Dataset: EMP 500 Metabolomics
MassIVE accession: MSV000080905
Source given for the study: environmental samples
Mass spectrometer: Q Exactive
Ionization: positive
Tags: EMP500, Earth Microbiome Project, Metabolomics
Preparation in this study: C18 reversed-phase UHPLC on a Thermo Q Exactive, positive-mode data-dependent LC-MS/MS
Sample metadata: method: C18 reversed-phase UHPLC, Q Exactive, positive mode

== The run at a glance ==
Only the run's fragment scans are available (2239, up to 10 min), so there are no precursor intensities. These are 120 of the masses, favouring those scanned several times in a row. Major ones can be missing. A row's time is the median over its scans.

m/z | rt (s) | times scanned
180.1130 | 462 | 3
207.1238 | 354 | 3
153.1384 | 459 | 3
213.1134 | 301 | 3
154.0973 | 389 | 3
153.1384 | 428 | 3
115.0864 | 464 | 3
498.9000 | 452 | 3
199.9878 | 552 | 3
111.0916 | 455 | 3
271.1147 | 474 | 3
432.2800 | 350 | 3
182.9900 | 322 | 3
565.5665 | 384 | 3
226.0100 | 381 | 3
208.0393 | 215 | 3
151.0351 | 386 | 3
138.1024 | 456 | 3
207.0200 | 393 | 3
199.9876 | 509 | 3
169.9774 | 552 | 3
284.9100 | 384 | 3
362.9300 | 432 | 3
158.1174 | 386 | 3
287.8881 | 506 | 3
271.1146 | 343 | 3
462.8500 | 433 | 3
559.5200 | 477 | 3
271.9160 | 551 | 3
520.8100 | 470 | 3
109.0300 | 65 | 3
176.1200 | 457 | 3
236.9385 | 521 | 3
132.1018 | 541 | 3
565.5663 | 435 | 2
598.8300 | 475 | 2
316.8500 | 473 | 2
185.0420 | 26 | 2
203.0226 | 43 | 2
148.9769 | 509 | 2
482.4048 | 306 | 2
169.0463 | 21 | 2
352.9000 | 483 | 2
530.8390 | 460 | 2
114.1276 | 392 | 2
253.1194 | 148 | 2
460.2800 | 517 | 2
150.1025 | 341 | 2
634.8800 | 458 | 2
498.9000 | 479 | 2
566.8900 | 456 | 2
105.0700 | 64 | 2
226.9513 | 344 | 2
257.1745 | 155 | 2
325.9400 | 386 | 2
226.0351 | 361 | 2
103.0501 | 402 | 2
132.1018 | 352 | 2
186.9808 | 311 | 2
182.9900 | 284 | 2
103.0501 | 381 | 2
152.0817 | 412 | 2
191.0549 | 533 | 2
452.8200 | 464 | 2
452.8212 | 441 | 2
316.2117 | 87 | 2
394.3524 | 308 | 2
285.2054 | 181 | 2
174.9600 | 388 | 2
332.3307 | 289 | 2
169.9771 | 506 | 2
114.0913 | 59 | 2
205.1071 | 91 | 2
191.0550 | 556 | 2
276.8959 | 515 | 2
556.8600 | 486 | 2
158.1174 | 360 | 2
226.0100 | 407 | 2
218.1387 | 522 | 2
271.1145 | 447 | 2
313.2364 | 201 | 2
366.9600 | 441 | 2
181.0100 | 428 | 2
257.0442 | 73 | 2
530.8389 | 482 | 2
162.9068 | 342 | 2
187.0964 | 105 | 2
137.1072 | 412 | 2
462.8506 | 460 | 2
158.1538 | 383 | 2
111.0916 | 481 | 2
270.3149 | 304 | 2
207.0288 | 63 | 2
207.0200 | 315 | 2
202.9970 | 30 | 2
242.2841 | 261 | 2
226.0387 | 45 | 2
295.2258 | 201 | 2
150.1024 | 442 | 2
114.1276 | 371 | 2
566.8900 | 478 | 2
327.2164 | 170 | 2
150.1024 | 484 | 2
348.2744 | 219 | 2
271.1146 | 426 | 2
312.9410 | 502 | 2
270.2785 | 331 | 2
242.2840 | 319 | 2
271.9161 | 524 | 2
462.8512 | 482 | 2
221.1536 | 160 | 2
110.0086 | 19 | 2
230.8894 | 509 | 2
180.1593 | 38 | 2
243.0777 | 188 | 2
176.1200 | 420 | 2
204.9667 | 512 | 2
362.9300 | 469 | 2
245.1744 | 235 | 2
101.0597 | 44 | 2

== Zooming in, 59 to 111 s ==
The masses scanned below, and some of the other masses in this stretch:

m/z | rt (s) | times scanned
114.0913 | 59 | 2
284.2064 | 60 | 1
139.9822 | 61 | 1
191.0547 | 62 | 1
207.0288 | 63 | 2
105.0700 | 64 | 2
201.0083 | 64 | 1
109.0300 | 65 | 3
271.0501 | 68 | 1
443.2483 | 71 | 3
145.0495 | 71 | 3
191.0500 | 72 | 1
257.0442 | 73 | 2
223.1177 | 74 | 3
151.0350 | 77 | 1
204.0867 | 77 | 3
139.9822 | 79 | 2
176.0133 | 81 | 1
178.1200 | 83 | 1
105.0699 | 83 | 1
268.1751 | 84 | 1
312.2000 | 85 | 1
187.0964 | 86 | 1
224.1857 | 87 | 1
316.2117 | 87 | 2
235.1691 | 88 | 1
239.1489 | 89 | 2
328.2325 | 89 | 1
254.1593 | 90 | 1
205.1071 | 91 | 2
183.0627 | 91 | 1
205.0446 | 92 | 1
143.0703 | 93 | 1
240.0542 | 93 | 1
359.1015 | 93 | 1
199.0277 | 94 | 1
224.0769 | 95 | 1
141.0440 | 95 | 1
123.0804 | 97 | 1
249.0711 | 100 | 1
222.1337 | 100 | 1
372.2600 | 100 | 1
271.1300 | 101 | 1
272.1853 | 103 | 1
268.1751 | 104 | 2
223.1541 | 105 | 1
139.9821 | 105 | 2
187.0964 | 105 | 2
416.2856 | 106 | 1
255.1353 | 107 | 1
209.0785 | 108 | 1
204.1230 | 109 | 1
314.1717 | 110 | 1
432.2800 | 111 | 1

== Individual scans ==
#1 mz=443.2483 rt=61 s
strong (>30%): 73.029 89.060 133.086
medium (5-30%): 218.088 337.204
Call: Likely formula C19H38O11 ([M+H]+, ion C19H39O11+). Estimated probability 0.76.
Possible structures for C19H38O11 [M+H]+ (probability): O=COCCOCCOCCOCCOCCOCCOCCOCCOCCO (in silico) 0.17; O=C(O)CCOCCOCCOCCOCCOCCOCCOCCOCCO 0.05; not listed 0.78
Annotated peaks: 133.086: C6H13O3+; 89.060: C4H9O2+; 73.029: C3H5O2+

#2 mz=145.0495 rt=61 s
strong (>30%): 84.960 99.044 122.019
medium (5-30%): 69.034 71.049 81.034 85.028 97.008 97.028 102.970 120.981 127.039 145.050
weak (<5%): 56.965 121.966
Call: Best ion formula, uncertain: C6H9O4+. Much of the strong signal is not assigned to this ion.

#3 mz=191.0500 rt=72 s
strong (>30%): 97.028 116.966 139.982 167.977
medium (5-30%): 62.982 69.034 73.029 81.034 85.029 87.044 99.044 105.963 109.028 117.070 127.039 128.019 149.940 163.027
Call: Fragments with one fitting formula: 127.039 C6H7O3+, 117.070 C9H9+, 87.044 C4H7O2+, 85.029 C4H5O2+, 81.034 C5H5O+, 73.029 C3H5O2+, 69.034 C4H5O+. No confident formula. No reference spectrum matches.

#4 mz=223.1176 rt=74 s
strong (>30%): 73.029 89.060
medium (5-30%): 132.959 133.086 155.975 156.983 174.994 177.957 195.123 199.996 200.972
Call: Likely formula C9H18O6 ([M+H]+, ion C9H19O6+). Estimated probability 0.93. Likely class: Carboxylic acids and derivatives.
Possible structures for C9H18O6 [M+H]+ (probability): 2-[2-[2-(2-hydroxyethoxy)ethoxy]ethoxy]ethyl formate, O=COCCOCCOCCOCCO 0.62; not listed 0.38
Annotated peaks: 195.123: C8H19O5+; 133.086: C6H13O3+; 89.060: C4H9O2+; 73.029: C3H5O2+

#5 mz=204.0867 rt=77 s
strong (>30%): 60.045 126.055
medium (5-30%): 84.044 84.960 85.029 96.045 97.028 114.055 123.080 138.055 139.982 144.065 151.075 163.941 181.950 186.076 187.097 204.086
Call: The ion is C8H14NO5+. Estimated probability 1.00.
Annotated peaks: 204.086: C8H14NO5+ precursor; 186.076: C8H12NO4+; 144.065: C6H10NO3+; 138.055: C7H8NO2+; 126.055: C6H8NO2+; 114.055: C5H8NO2+; 97.028: C5H5O2+; 96.045: C5H6NO+; 85.029: C4H5O2+; 84.044: C4H6NO+; 60.045: C2H6NO+

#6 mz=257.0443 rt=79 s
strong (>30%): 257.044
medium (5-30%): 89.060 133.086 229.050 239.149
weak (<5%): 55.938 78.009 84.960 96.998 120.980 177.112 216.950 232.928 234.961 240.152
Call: Best ion formula, uncertain: C14H9O5+.

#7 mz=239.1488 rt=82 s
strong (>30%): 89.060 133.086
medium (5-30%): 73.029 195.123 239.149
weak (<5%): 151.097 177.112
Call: The ion is C10H23O6+. Estimated probability 1.00. Likely class: Organooxygen compounds.
Annotated peaks: 239.149: C10H23O6+ precursor; 195.123: C8H19O5+; 177.112: C8H17O4+; 151.097: C6H15O4+; 133.086: C6H13O3+; 89.060: C4H9O2+; 73.029: C3H5O2+

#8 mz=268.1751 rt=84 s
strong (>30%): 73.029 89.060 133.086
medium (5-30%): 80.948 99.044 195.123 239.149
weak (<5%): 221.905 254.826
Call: Likely formula C11H22O6 ([M+NH4]+, ion C11H26NO6+). Estimated probability 0.98.
Possible structures for C11H22O6 [M+NH4]+ (probability): CCOCCOCCOCCOCCOC=O (in silico) 0.10; 3-[2-[2-[2-(2-hydroxyethoxy)ethoxy]ethoxy]ethoxy]propanal, O=CCCOCCOCCOCCOCCO 0.09; 2-[2-[2-[2-(oxiran-2-ylmethoxy)ethoxy]ethoxy]ethoxy]ethanol, OCCOCCOCCOCCOCC1CO1 0.04; not listed 0.77
Annotated peaks: 239.149: C10H23O6+; 195.123: C8H19O5+; 133.086: C6H13O3+; 99.044: C5H7O2+; 89.060: C4H9O2+; 73.029: C3H5O2+

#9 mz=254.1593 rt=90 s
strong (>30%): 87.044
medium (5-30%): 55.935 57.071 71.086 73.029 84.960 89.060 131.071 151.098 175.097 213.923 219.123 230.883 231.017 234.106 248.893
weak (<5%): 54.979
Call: Likely formula C10H20O6 ([M+NH4]+, ion C10H24NO6+). Estimated probability 0.95.
Possible structures for C10H20O6 [M+NH4]+ (probability): O=CCOCCOCCOCCOCCO 0.15; 2-[2-[2-(2-hydroxyethoxy)ethoxy]ethoxy]ethyl acetate, CC(=O)OCCOCCOCCOCCO (in silico) 0.03; not listed 0.82
Annotated peaks: 219.123: C10H19O5+; 175.097: C8H15O4+; 131.071: C6H11O3+; 89.060: C4H9O2+; 87.044: C4H7O2+; 73.029: C3H5O2+; 71.086: C5H11+; 57.071: C4H9+

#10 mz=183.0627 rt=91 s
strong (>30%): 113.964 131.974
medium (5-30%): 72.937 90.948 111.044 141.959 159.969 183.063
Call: Best ion formula, uncertain: C7H12NaO4+. Much of the strong signal is not assigned to this ion.

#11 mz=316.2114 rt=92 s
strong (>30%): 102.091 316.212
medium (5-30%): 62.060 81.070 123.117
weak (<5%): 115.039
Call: Likely formula C16H29NO5 ([M+H]+, ion C16H30NO5+). Estimated probability 0.90. Likely class: Fatty Acyls.
Possible structures for C16H29NO5 [M+H]+ (probability): COC(=O)CCC(=O)OCCN1C(C)(C)CC(O)CC1(C)C 0.11; CC1(C)CC(OC(=O)CCCC(=O)O)CC(C)(C)N1CCO (in silico) 0.03; COC(=O)CCC(=O)OC1CC(C)(C)N(CCO)C(C)(C)C1 (in silico) 0.03; not listed 0.83
Annotated peaks: 316.212: C16H30NO5+ precursor; 123.117: C9H15+; 115.039: C5H7O3+; 102.091: C5H12NO+; 81.070: C6H9+; 62.060: C2H8NO+

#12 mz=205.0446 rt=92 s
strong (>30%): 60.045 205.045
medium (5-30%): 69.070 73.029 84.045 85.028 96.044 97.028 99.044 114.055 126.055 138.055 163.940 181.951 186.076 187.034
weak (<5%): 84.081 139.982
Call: Precursor loses H2O to 187.034. Tentative formulas, best first: C6H9N2O6+ 0.75. Top candidate: [M+H]+ of C6H8N2O6. Assuming C6H9N2O6+: fragments: 187.034 C6H7N2O5+, 114.055 C5H8NO2+, 99.044 C5H7O2+, 97.028 C5H5O2+, 96.044 C5H6NO+, 85.028 C4H5O2+, 84.045 C4H6NO+, 73.029 C3H5O2+, 69.070 C5H9+, 60.045 C2H6NO+. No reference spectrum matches.

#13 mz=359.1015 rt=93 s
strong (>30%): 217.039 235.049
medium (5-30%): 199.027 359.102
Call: Tentative formulas, best first: C13H19N4O6S+ 0.24. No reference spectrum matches.

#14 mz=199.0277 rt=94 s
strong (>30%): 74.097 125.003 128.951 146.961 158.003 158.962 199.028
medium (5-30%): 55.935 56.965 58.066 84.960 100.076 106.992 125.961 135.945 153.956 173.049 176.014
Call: No confident formula. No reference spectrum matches.

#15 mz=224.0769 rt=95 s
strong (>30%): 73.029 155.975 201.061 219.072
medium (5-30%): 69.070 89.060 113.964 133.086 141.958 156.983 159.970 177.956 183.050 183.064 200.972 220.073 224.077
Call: Fragments with one fitting formula: 89.060 C4H9O2+, 73.029 C3H5O2+. No confident formula. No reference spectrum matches.

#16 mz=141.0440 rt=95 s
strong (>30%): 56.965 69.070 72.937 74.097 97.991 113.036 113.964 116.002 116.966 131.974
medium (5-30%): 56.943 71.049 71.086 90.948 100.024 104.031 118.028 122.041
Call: Fragments with one fitting formula: 71.049 C4H7O+. No confident formula. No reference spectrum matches.

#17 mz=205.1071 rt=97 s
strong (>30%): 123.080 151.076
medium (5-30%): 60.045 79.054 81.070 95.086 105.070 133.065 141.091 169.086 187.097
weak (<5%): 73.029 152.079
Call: Likely formula C9H16O5 ([M+H]+, ion C9H17O5+). Estimated probability 0.98.
Possible structures for C9H16O5 [M+H]+ (probability): 4-hydroxynonanedioic acid, O=C(O)CCCCC(O)CCC(=O)O 0.15; 3-hydroxynonanedioic acid, O=C(O)CCCCCC(O)CC(=O)O (in silico) 0.08; 2-hydroxynonanedioic acid, O=C(O)CCCCCCC(O)C(=O)O 0.07; not listed 0.70
Annotated peaks: 187.097: C9H15O4+; 169.086: C9H13O3+; 151.076: C9H11O2+; 141.091: C8H13O2+; 133.065: C9H9O+; 123.080: C8H11O+; 105.070: C8H9+; 95.086: C7H11+; 81.070: C6H9+; 79.054: C6H7+; 73.029: C3H5O2+

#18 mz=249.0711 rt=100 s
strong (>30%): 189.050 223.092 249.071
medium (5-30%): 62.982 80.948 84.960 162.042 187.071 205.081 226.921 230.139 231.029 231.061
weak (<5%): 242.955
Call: Precursor loses H2O to 231.061, CO2 to 205.081, C2H4O2 to 189.050. No confident formula. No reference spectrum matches.

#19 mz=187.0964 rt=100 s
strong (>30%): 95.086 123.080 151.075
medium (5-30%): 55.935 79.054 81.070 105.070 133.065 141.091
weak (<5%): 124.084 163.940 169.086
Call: The ion is C9H15O4+. Estimated probability 1.00.
Annotated peaks: 169.086: C9H13O3+; 151.075: C9H11O2+; 141.091: C8H13O2+; 133.065: C9H9O+; 123.080: C8H11O+; 105.070: C8H9+; 95.086: C7H11+; 81.070: C6H9+; 79.054: C6H7+

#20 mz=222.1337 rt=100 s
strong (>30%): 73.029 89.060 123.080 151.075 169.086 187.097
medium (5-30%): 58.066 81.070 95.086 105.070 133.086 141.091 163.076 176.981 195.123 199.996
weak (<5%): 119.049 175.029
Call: Likely formula C9H16O5 ([M+NH4]+, ion C9H20NO5+). Estimated probability 0.98.
Annotated peaks: 195.123: C8H19O5+; 187.097: C9H15O4+; 169.086: C9H13O3+; 151.075: C9H11O2+; 141.091: C8H13O2+; 133.086: C6H13O3+; 123.080: C8H11O+; 119.049: C8H7O+; 105.070: C8H9+; 95.086: C7H11+; 89.060: C4H9O2+; 81.070: C6H9+; 73.029: C3H5O2+

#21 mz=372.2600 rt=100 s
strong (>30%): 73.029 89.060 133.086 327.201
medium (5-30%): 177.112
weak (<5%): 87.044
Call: Likely formula C16H34O8 ([M+NH4]+, ion C16H38NO8+). Estimated probability 0.96. Likely class: Organooxygen compounds.
Annotated peaks: 327.201: C14H31O8+; 177.112: C8H17O4+; 133.086: C6H13O3+; 89.060: C4H9O2+; 87.044: C4H7O2+; 73.029: C3H5O2+

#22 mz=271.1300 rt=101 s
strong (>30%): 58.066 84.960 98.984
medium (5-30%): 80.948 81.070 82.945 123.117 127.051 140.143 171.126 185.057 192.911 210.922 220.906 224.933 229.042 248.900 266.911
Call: Best ion formula, uncertain: C12H19N2O5+. A better scan would help confirm this. Much of the strong signal is not assigned to this ion.

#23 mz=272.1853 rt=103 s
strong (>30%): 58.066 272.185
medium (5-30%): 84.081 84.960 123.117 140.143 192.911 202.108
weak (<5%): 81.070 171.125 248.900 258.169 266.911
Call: Likely formula C14H25NO4 ([M+H]+, ion C14H26NO4+). Estimated probability 0.97.
Annotated peaks: 272.185: C14H26NO4+ precursor; 258.169: C13H24NO4+; 202.108: C9H16NO4+; 140.143: C9H18N+; 123.117: C9H15+; 84.081: C5H10N+; 81.070: C6H9+; 58.066: C3H8N+

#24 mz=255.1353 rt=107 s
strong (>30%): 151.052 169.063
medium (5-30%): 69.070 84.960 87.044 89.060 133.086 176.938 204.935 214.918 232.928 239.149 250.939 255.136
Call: Best ion formula, uncertain: C12H19N2O4+. This spectrum alone may not be enough to confirm it. Much of the strong signal is not assigned to this ion.

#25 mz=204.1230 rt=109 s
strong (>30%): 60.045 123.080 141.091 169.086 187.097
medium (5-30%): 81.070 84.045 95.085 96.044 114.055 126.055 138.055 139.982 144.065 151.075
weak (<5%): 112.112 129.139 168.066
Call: The ion is C9H18NO4+. Estimated probability 1.00.
Annotated peaks: 187.097: C9H15O4+; 169.086: C9H13O3+; 151.075: C9H11O2+; 141.091: C8H13O2+; 123.080: C8H11O+; 95.085: C7H11+; 81.070: C6H9+

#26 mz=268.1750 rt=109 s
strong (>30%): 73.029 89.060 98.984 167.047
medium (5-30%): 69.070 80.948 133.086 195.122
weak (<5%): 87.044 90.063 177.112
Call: Best ion formula, uncertain: C11H26NO6+. This spectrum alone may not be enough to confirm it. Estimated probability 0.76.
Annotated peaks: 195.122: C8H19O5+; 177.112: C8H17O4+; 133.086: C6H13O3+; 89.060: C4H9O2+; 87.044: C4H7O2+; 73.029: C3H5O2+; 69.070: C5H9+

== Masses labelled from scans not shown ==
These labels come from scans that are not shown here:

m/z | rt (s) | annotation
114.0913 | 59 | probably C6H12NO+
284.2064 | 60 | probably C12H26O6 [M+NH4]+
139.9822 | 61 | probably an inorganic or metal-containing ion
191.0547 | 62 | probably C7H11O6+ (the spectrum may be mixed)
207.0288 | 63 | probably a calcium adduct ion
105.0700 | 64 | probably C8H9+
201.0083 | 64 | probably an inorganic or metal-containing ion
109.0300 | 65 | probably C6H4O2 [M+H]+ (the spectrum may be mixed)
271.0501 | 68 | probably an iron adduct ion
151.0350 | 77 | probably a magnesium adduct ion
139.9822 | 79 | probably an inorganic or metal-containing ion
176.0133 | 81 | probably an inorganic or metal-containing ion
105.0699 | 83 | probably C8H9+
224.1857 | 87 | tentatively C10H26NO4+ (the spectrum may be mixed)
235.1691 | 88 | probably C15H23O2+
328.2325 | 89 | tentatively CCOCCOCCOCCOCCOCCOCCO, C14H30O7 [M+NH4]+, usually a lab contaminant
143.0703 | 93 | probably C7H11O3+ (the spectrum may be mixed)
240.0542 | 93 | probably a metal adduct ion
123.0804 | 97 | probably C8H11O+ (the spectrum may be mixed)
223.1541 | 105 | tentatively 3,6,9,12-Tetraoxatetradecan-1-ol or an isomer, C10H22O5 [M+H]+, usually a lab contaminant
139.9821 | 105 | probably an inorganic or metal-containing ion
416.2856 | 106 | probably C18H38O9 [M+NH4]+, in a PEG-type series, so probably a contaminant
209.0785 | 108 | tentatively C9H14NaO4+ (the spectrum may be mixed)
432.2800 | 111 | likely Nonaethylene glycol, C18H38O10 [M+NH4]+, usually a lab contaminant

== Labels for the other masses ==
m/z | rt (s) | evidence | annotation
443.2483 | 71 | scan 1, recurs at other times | probably C19H38O11 [M+H]+ (perhaps background, or a peak's tail)
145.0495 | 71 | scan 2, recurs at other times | tentatively C6H9O4+ (the spectrum may be mixed) (perhaps background, or a peak's tail)
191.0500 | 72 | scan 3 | not assigned
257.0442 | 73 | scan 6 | tentatively C14H9O5+
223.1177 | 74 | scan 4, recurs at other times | probably C9H18O6 [M+H]+ (perhaps background, or a peak's tail)
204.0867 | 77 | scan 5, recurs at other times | C8H14NO5+ (perhaps background, or a peak's tail)
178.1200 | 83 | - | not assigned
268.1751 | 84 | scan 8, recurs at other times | probably C11H22O6 [M+NH4]+ (perhaps background, or a peak's tail)
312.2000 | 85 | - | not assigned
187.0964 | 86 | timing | probably [M+H-H2O]+ of the molecule that gives 205.1071 (C9H16O5)
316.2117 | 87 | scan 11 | probably C16H29NO5 [M+H]+
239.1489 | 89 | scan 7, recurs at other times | C10H23O6+ (perhaps background, or a peak's tail)
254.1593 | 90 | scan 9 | probably C10H20O6 [M+NH4]+
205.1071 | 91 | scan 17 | probably C9H16O5 [M+H]+
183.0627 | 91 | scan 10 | tentatively C7H12NaO4+ (the spectrum may be mixed)
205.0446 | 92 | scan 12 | not assigned
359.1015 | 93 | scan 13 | not assigned
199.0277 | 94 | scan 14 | not assigned
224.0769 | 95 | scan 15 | not assigned
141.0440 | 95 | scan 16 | not assigned
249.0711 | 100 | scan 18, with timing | probably [M+2Na-H]+ of the molecule that gives 222.1337 (C9H16O5)
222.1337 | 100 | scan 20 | probably C9H16O5 [M+NH4]+
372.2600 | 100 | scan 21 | probably C16H34O8 [M+NH4]+, in a PEG-type series, so probably a contaminant
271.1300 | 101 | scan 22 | tentatively C12H19N2O5+ (the spectrum may be mixed)
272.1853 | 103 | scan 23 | probably C14H25NO4 [M+H]+
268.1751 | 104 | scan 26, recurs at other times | tentatively C11H26NO6+ (perhaps background, or a peak's tail)
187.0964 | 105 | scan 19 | C9H15O4+
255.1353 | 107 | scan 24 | tentatively C12H19N2O4+ (the spectrum may be mixed)
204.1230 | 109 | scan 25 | C9H18NO4+
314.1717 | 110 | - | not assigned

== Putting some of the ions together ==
- At 91 s, 2 masses probably come from one molecule, C9H16O5: 205.1071 [M+H]+ and 187.0964 [M+H-H2O]+.
- At 100 s, 2 masses probably come from one molecule, C9H16O5: 222.1337 [M+NH4]+ and 249.0711 [M+2Na-H]+.